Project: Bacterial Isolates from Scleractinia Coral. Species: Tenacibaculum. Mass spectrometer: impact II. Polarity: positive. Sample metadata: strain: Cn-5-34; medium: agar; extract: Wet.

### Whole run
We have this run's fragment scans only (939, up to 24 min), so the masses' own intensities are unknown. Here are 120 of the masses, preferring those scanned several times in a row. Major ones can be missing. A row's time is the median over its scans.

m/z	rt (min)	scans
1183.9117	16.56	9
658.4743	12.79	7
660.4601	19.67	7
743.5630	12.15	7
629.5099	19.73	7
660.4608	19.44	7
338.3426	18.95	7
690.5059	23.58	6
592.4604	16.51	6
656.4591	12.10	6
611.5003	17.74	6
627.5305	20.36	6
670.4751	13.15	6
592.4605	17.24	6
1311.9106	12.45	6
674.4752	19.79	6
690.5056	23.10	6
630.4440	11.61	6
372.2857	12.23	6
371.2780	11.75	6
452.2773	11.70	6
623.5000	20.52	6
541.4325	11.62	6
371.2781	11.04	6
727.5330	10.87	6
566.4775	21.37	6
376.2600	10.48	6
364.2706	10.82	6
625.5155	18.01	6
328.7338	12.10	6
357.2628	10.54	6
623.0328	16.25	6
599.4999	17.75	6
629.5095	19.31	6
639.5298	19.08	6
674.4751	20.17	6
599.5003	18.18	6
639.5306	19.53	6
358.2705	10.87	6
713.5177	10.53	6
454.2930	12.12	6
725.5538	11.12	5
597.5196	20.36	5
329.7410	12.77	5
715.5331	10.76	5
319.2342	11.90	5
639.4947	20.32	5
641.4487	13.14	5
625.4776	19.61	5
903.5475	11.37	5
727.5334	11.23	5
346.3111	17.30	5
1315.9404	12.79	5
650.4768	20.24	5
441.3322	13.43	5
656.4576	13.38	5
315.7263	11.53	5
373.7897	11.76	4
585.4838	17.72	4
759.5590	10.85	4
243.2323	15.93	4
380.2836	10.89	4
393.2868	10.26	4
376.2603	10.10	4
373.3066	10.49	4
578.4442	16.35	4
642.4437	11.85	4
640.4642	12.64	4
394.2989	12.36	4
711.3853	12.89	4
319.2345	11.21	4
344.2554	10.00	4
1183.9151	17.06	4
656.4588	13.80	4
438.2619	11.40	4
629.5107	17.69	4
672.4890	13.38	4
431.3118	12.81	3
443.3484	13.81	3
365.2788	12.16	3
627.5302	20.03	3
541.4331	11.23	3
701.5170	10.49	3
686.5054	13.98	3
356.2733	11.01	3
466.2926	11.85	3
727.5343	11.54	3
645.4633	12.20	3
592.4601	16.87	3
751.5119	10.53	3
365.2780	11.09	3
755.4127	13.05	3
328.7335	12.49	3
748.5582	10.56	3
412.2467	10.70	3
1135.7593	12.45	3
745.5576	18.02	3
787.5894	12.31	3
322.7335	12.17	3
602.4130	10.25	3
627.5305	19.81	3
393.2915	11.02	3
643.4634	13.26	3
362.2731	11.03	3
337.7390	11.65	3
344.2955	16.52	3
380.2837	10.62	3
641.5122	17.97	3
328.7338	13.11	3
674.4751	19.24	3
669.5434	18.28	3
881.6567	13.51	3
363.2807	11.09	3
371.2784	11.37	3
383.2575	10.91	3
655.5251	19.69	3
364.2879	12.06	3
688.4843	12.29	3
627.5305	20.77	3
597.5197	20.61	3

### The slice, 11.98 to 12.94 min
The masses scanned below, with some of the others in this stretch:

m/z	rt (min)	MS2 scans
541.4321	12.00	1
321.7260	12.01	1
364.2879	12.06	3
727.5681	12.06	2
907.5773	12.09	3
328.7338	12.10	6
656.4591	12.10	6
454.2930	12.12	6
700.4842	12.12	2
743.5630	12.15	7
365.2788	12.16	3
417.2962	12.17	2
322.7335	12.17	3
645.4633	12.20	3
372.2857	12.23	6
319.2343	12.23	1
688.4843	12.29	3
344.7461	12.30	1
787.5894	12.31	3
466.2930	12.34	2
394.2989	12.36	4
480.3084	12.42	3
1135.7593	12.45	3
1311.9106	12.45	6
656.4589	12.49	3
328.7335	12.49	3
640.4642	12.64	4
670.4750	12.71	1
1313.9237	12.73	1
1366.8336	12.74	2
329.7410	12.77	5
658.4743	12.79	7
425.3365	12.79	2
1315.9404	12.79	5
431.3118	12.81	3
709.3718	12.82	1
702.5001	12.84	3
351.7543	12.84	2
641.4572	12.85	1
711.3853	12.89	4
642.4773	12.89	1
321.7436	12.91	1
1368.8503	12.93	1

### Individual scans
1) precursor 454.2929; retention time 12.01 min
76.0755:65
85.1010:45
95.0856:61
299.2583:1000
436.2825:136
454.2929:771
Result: Ion C21H45NO7P+, likely [M+H]+ of C21H44NO7P; structure open. Likely class: Glycerophospholipids.
Assigned peaks: 454.2929 C21H45NO7P+ (precursor) | 436.2825 C21H43NO6P+ (H2O lost) | 299.2583 C18H35O3+ (C3H10NO4P lost) | 95.0856 C7H11+ | 85.1010 C6H13+ | 76.0755 C3H10NO+
Possible structures for C21H44NO7P [M+H]+ (probability): CCC(C)CCCCCCCCCCC(=O)OCC(O)COP(=O)(O)OCCNC (0.33) | CCCCCCCCCCCCCCC(=O)OCC(O)COP(=O)(O)OCCNC (in silico) (0.13) | other (0.54)

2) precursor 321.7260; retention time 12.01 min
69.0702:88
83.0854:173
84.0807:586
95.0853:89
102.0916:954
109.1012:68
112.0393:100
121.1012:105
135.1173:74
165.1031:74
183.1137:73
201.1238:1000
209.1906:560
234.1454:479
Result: By mass alone: 121.1012 C9H13+, 112.0393 C5H6NO2+, 109.1012 C8H13+, 102.0916 C5H12NO+, 95.0853 C7H11+, 84.0807 C5H10N+, 83.0854 C6H11+, 69.0702 C5H9+. Commonly read as 84.0807 (lysine or pipecolate immonium), though other structures fit. Formula: undetermined. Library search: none.

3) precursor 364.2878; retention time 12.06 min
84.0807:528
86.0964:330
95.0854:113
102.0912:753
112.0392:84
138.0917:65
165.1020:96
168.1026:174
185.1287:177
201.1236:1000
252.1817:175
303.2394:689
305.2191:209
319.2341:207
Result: By mass alone: 138.0917 C8H12NO+, 112.0392 C5H6NO2+, 95.0854 C7H11+, 86.0964 C5H12N+, 84.0807 C5H10N+. Commonly read as 86.0964 (leucine or isoleucine immonium), 84.0807 (lysine or pipecolate immonium), though other structures fit. Formula: undetermined. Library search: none.

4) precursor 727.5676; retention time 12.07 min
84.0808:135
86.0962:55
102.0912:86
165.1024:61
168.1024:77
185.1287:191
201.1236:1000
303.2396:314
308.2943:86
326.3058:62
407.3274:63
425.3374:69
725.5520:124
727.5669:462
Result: By mass alone: 86.0962 C5H12N+, 84.0808 C5H10N+. Formula: undetermined. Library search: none.

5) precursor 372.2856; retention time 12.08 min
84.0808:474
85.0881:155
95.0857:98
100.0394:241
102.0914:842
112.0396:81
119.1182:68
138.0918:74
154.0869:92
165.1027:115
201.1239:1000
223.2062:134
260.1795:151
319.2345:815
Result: Best ion formula, uncertain: C19H38N3O4+.
Assigned peaks: 223.2062 C15H27O+ (C4H11N3O3 lost) | 154.0869 C8H12NO2+ | 138.0918 C8H12NO+ | 119.1182 C5H15N2O+ | 112.0396 C5H6NO2+ | 102.0914 C5H12NO+ | 100.0394 C4H6NO2+ | 95.0857 C7H11+ | 84.0808 C5H10N+

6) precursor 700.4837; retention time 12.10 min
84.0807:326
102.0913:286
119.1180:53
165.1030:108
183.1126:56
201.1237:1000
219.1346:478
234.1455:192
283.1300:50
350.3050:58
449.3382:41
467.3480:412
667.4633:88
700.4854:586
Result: Ion C35H66N5O9+, likely [M+H]+ of C35H65N5O9; structure open. Likely class: Fatty Acyls.
Assigned peaks: 700.4854 C35H66N5O9+ (precursor) | 467.3480 C26H47N2O5+ | 449.3382 C26H45N2O4+ | 350.3050 C22H40NO2+ | 283.1300 C13H19N2O5+ | 234.1455 C9H20N3O4+ | 219.1346 C9H19N2O4+ | 183.1126 C9H15N2O2+ | 119.1180 C5H15N2O+ | 102.0913 C5H12NO+ | 84.0807 C5H10N+

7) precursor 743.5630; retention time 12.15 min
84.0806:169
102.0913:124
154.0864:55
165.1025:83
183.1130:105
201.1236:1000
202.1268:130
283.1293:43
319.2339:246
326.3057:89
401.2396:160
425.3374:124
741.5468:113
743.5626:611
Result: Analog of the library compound (CCCCCCCCCCCCCC(=O)N(O)CCCCCNC(=O)CCC(=O)N(O)CCCCCNC(=O)CCC(=O)N(O)CCCCCN); mass difference +14.0157, +CH2. Likely C38H74N6O8, observed as [M+H]+. The link is tentative.
Assigned peaks: 743.5626 C38H75N6O8+ (precursor) | 425.3374 C24H45N2O4+ | 401.2396 C18H33N4O6+ | 326.3057 C20H40NO2+ | 183.1130 C9H15N2O2+

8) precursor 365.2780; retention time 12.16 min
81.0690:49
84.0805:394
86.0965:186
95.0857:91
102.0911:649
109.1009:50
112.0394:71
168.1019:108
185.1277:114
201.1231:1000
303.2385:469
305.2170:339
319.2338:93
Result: By mass alone: 112.0394 C5H6NO2+, 109.1009 C8H13+, 95.0857 C7H11+, 86.0965 C5H12N+, 84.0805 C5H10N+. Commonly read as 86.0965 (leucine or isoleucine immonium), 84.0805 (lysine or pipecolate immonium), though other structures fit. Formula: undetermined. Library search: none.

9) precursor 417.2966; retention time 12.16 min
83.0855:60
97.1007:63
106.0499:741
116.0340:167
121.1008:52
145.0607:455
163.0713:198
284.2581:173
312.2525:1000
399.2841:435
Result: Ion C21H41N2O6+, likely [M+H]+ of C21H40N2O6; structure open. Likely class: Carboxylic acids and derivatives. A better scan would help confirm this.
Assigned peaks: 399.2841 C21H39N2O5+ (H2O lost) | 312.2525 C18H34NO3+ (C3H7NO3 lost) | 284.2581 C17H34NO2+ (C4H7NO4 lost) | 163.0713 C5H11N2O4+ | 145.0607 C5H9N2O3+ | 121.1008 C9H13+ | 116.0340 C4H6NO3+ | 106.0499 C3H8NO3+ | 97.1007 C7H13+ | 83.0855 C6H11+
Possible structures for C21H40N2O6 [M+H]+ (probability): CCCCCCCCCCCCCC(O)CC(=O)NCC(=O)NC(CO)C(=O)O (in silico) (0.18) | CC(C)CCCCCCCCCCC(O)CC(=O)NCC(=O)NC(CO)C(=O)O (in silico) (0.03) | other (0.79)

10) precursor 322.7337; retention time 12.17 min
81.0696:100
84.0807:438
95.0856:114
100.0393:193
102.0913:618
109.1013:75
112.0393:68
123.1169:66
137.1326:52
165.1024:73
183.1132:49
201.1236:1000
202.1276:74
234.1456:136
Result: By mass alone: 112.0393 C5H6NO2+, 109.1013 C8H13+, 100.0393 C4H6NO2+, 95.0856 C7H11+, 84.0807 C5H10N+, 81.0696 C6H9+. Commonly read as 84.0807 (lysine or pipecolate immonium), though other structures fit. Formula: undetermined. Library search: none.

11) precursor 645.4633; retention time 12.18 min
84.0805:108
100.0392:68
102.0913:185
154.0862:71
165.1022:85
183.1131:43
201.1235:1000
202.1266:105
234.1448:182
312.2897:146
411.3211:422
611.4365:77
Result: By mass alone: 100.0392 C4H6NO2+, 84.0805 C5H10N+. Formula: undetermined. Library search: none.

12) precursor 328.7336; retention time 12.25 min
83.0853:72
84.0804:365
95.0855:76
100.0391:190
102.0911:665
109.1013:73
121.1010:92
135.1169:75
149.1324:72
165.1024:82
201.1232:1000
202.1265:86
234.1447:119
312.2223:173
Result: By mass alone: 121.1010 C9H13+, 109.1013 C8H13+, 100.0391 C4H6NO2+, 95.0855 C7H11+, 84.0804 C5H10N+, 83.0853 C6H11+. Commonly read as 84.0804 (lysine or pipecolate immonium), though other structures fit. Formula: undetermined. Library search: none.

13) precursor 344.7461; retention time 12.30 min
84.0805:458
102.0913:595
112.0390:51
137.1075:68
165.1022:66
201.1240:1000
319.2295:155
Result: By mass alone: 137.1075 C8H13N2+, 112.0390 C5H6NO2+, 84.0805 C5H10N+. Commonly read as 84.0805 (lysine or pipecolate immonium), though other structures fit. Formula: undetermined. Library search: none.

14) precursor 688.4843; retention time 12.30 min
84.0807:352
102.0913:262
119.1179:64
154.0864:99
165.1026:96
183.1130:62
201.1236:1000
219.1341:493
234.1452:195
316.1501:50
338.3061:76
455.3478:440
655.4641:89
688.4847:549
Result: Ion C34H66N5O9+, likely [M+H]+ of C34H65N5O9; structure open. Likely class: Fatty Acyls.
Assigned peaks: 688.4847 C34H66N5O9+ (precursor) | 455.3478 C25H47N2O5+ | 338.3061 C21H40NO2+ | 316.1501 C13H22N3O6+ | 234.1452 C9H20N3O4+ | 219.1341 C9H19N2O4+ | 183.1130 C9H15N2O2+ | 154.0864 C8H12NO2+ | 119.1179 C5H15N2O+ | 102.0913 C5H12NO+ | 84.0807 C5H10N+
Possible structures for C34H65N5O9 [M+H]+ (probability): O=C(CCC(=O)NCCCCCN(O)C(=O)CCC(=O)NCCCCCN(O)C(=O)CCCCCCCCCCCCCCCO)NO (in silico) (0.11) | other (0.89)

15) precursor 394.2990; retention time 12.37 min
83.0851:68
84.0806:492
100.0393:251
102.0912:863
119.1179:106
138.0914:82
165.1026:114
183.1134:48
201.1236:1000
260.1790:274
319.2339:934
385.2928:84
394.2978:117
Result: By mass alone: 119.1179 C5H15N2O+, 100.0393 C4H6NO2+, 84.0806 C5H10N+, 83.0851 C6H11+. Commonly read as 84.0806 (lysine or pipecolate immonium), though other structures fit. Formula: undetermined. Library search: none.

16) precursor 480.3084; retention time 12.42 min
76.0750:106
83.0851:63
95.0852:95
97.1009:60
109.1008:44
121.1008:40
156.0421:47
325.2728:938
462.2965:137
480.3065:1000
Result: Ion C23H47NO7P+, likely [M+H]+ of C23H46NO7P; structure open. Likely class: Glycerophospholipids.
Assigned peaks: 480.3065 C23H47NO7P+ (precursor) | 462.2965 C23H45NO6P+ (H2O lost) | 325.2728 C20H37O3+ (C3H10NO4P lost) | 156.0421 C3H11NO4P+ | 121.1008 C9H13+ | 109.1008 C8H13+ | 97.1009 C7H13+ | 95.0852 C7H11+ | 83.0851 C6H11+ | 76.0750 C3H10NO+
Possible structures for C23H46NO7P [M+H]+ (probability): CCCCCCCC=CCCCCCCCC(=O)OCC(O)COP(=O)(O)OCCNC (in silico) (0.15) | CCCCCCC1CC1CCCCCCCC(=O)OCC(O)COP(=O)(O)OCCNC (in silico) (0.04) | other (0.81)

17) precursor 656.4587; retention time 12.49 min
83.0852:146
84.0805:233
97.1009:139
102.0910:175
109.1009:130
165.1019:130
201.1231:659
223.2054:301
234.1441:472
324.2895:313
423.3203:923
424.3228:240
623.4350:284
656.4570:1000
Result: Ion C33H62N5O8+, likely [M+H]+ of C33H61N5O8; structure open.
Assigned peaks: 656.4570 C33H62N5O8+ (precursor) | 423.3203 C24H43N2O4+ | 324.2895 C20H38NO2+ | 234.1441 C9H20N3O4+ | 223.2054 C15H27O+ | 109.1009 C8H13+ | 102.0910 C5H12NO+ | 97.1009 C7H13+ | 84.0805 C5H10N+ | 83.0852 C6H11+
Possible structures for C33H61N5O8 [M+H]+ (probability): CC(C)CCCCCCCCCC=CC(=O)N(O)CCCCCNC(=O)CCC(=O)N(O)CCCCCNC(=O)CCC(=O)NO (0.44) | other (0.56)

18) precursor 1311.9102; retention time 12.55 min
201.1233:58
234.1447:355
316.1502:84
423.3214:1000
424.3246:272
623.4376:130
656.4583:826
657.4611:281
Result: Comes out with scan 17, and the two masses fit one molecule, C33H61N5O8, as [M+H]+ there and [2M+H]+ here. That would make the ion C66H123N10O16+.

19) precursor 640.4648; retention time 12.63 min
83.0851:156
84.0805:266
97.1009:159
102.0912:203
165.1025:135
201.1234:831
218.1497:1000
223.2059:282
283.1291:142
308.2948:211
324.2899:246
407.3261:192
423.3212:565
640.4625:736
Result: Ion C33H62N5O7+, likely [M+H]+ of C33H61N5O7; structure open.
Assigned peaks: 640.4625 C33H62N5O7+ (precursor) | 423.3212 C24H43N2O4+ | 407.3261 C24H43N2O3+ | 324.2899 C20H38NO2+ | 308.2948 C20H38NO+ | 283.1291 C13H19N2O5+ | 223.2059 C15H27O+ | 218.1497 C9H20N3O3+ | 102.0912 C5H12NO+ | 97.1009 C7H13+ | 84.0805 C5H10N+ | 83.0851 C6H11+
Possible structures for C33H61N5O7 [M+H]+ (probability): CC(C)CCCCCCCCCC=CC(=O)N(O)CCCCCNC(=O)CCC(=O)N(O)CCCCCNC(=O)CCC(N)=O (in silico) (0.14) | CCCCCCCCCCCCC=CC(=O)N(O)CCCCCNC(=O)CCC(=O)N(O)CCCCCNC(=O)CCC(N)=O (in silico) (0.03) | other (0.83)

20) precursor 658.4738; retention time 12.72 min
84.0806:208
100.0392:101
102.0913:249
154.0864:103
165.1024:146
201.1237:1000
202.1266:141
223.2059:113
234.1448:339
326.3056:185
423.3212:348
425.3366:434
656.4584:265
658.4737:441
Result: Tentatively Tenacibactin M, CC(C)CCCCCCCCCCCC(=O)N(O)CCCCCNC(=O)CCC(=O)N(O)CCCCCNC(=O)CCC(=O)NO or a related isomer (C33H63N5O8, [M+H]+). Likely class: Fatty Acyls.
Assigned peaks: 658.4737 C33H64N5O8+ (precursor) | 425.3366 C24H45N2O4+ | 423.3212 C24H43N2O4+ | 326.3056 C20H40NO2+ | 234.1448 C9H20N3O4+ | 223.2059 C15H27O+ | 154.0864 C8H12NO2+ | 102.0913 C5H12NO+ | 100.0392 C4H6NO2+ | 84.0806 C5H10N+
Possible structures for C33H63N5O8 [M+H]+ (probability): Tenacibactin M, CC(C)CCCCCCCCCCCC(=O)N(O)CCCCCNC(=O)CCC(=O)N(O)CCCCCNC(=O)CCC(=O)NO (0.35) | other (0.65)

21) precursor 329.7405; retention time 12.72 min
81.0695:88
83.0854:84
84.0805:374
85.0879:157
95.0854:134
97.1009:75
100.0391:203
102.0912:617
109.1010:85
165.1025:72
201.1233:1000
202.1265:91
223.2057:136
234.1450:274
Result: By mass alone: 109.1010 C8H13+, 100.0391 C4H6NO2+, 97.1009 C7H13+, 95.0854 C7H11+, 84.0805 C5H10N+, 83.0854 C6H11+, 81.0695 C6H9+. Commonly read as 84.0805 (lysine or pipecolate immonium), though other structures fit. Formula: undetermined. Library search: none.

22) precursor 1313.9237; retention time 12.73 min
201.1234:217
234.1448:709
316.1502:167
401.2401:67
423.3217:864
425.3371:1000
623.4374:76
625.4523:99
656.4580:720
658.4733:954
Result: Best ion formula, uncertain: C66H123N10O16+. The selected precursor is its M+2 isotope peak.

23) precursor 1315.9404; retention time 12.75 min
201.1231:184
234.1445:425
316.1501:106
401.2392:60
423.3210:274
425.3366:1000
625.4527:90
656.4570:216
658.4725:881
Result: Comes out with scan 20, and the two masses fit one molecule, C33H63N5O8, as [M+H]+ there and [2M+H]+ here. The ion is then C66H127N10O16+.

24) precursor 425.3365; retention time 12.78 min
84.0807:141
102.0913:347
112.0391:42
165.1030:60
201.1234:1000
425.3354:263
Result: Formula candidates: C24H45N2O4+, score 0.79. The first would be C24H44N2O4 as [M+H]+. If C24H45N2O4+: fragment formulas: 112.0391 C5H6NO2+, 102.0913 C5H12NO+, 84.0807 C5H10N+. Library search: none.

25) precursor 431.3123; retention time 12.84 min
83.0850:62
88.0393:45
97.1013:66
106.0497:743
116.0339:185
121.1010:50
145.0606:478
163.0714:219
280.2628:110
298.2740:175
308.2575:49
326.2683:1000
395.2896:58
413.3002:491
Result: Ion C22H43N2O6+, likely [M+H]+ of C22H42N2O6; structure open. Likely class: Carboxylic acids and derivatives.
Assigned peaks: 413.3002 C22H41N2O5+ (H2O lost) | 395.2896 C22H39N2O4+ (2 H2O lost) | 326.2683 C19H36NO3+ (C3H7NO3 lost) | 308.2575 C19H34NO2+ (C3H9NO4 lost) | 298.2740 C18H36NO2+ (C4H7NO4 lost) | 280.2628 C18H34NO+ (C4H9NO5 lost) | 163.0714 C5H11N2O4+ | 145.0606 C5H9N2O3+ | 121.1010 C9H13+ | 116.0339 C4H6NO3+ | 106.0497 C3H8NO3+ | 97.1013 C7H13+ | 88.0393 C3H6NO2+ | 83.0850 C6H11+
Possible structures for C22H42N2O6 [M+H]+ (probability): N-3-hydroxy-13-methyl-hexadecanoyl glycyl-serine, CC(C)CCCCCCCCCCCC(O)CC(=O)NCC(=O)NC(CO)C(=O)O (0.46) | CCCCCCCCCCCCCCC(O)CC(=O)NCC(=O)NC(CO)C(=O)O (in silico) (0.04) | other (0.50)

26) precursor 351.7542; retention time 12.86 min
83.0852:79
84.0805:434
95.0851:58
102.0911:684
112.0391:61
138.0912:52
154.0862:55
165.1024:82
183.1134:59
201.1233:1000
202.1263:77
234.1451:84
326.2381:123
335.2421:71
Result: By mass alone: 112.0391 C5H6NO2+, 95.0851 C7H11+, 84.0805 C5H10N+, 83.0852 C6H11+. Commonly read as 84.0805 (lysine or pipecolate immonium), though other structures fit. Formula: undetermined. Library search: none.

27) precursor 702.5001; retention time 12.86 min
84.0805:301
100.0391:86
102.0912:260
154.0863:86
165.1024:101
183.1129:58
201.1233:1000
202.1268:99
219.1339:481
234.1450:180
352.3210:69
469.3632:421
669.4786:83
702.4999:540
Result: Ion C35H68N5O9+, likely [M+H]+ of C35H67N5O9; structure open. Likely class: Fatty Acyls.
Assigned peaks: 702.4999 C35H68N5O9+ (precursor) | 469.3632 C26H49N2O5+ | 352.3210 C22H42NO2+ | 234.1450 C9H20N3O4+ | 219.1339 C9H19N2O4+ | 183.1129 C9H15N2O2+ | 154.0863 C8H12NO2+ | 102.0912 C5H12NO+ | 100.0391 C4H6NO2+ | 84.0805 C5H10N+

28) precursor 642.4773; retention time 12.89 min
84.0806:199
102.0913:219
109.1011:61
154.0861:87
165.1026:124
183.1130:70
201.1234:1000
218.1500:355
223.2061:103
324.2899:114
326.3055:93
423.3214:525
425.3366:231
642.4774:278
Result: By mass alone: 109.1011 C8H13+, 84.0806 C5H10N+. Commonly read as 84.0806 (lysine or pipecolate immonium), though other structures fit. Formula: undetermined. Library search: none.

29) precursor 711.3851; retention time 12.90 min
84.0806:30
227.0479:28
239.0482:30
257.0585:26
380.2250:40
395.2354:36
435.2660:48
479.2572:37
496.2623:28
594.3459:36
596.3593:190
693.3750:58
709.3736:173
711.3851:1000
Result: Neutral losses: H2O to 693.3750. By mass alone: 84.0806 C5H10N+. Commonly read as 84.0806 (lysine or pipecolate immonium), though other structures fit. Formula candidates: C40H59N2O5S2+, score 0.15. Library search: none.

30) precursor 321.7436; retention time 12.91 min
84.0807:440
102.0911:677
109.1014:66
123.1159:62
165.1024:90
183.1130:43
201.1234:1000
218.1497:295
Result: By mass alone: 109.1014 C8H13+, 84.0807 C5H10N+. Commonly read as 84.0807 (lysine or pipecolate immonium), though other structures fit. Formula: undetermined. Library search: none.

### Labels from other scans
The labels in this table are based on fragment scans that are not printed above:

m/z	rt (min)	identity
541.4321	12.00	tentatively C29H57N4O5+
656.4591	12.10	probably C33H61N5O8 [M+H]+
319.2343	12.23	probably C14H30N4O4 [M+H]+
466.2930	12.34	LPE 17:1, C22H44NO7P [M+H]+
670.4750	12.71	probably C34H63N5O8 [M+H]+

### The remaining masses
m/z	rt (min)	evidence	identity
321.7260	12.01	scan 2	no label
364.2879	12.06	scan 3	no label
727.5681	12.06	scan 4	no label
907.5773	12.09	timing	probably [2M+H]+ of the molecule that gives 454.2930 (C21H44NO7P)
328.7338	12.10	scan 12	no label
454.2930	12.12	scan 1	probably C21H44NO7P [M+H]+
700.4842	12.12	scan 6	probably C35H65N5O9 [M+H]+
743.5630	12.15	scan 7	probably C38H74N6O8 [M+H]+
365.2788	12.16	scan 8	no label
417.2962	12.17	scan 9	probably C21H40N2O6 [M+H]+
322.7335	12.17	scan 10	no label
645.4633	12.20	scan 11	no label
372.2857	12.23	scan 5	tentatively C19H38N3O4+
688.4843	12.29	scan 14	probably C34H65N5O9 [M+H]+
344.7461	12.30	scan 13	no label
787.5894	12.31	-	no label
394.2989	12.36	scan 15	no label
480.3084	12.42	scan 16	probably C23H46NO7P [M+H]+
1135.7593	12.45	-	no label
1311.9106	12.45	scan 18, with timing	probably [2M+H]+ of the molecule that gives 656.4589 (C33H61N5O8)
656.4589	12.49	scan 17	probably C33H61N5O8 [M+H]+
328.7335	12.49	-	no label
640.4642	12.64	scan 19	probably C33H61N5O7 [M+H]+
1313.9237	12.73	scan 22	perhaps an isotope peak of C66H123N10O16+
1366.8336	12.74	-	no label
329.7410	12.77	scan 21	no label
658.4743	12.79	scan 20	tentatively Tenacibactin M or an isomer, C33H63N5O8 [M+H]+
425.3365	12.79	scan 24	no label
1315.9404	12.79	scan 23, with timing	probably [2M+H]+ of the molecule that gives 658.4743 (tentatively Tenacibactin M or an isomer)
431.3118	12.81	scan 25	probably C22H42N2O6 [M+H]+
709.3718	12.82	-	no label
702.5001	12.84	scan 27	probably C35H67N5O9 [M+H]+
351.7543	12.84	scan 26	no label
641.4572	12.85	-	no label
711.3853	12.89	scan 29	no label
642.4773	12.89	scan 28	no label
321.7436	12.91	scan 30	no label
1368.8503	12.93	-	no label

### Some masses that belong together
- At 12.12 min, 2 masses probably come from one molecule, C21H44NO7P: 454.2930 [M+H]+ and 907.5773 [2M+H]+.
- At 12.49 min, 2 masses probably come from one molecule, C33H61N5O8: 656.4589 [M+H]+ and 1311.9106 [2M+H]+.
- At 12.79 min, 2 masses probably come from one molecule, tentatively Tenacibactin M or an isomer (C33H63N5O8): 658.4743 [M+H]+ and 1315.9404 [2M+H]+.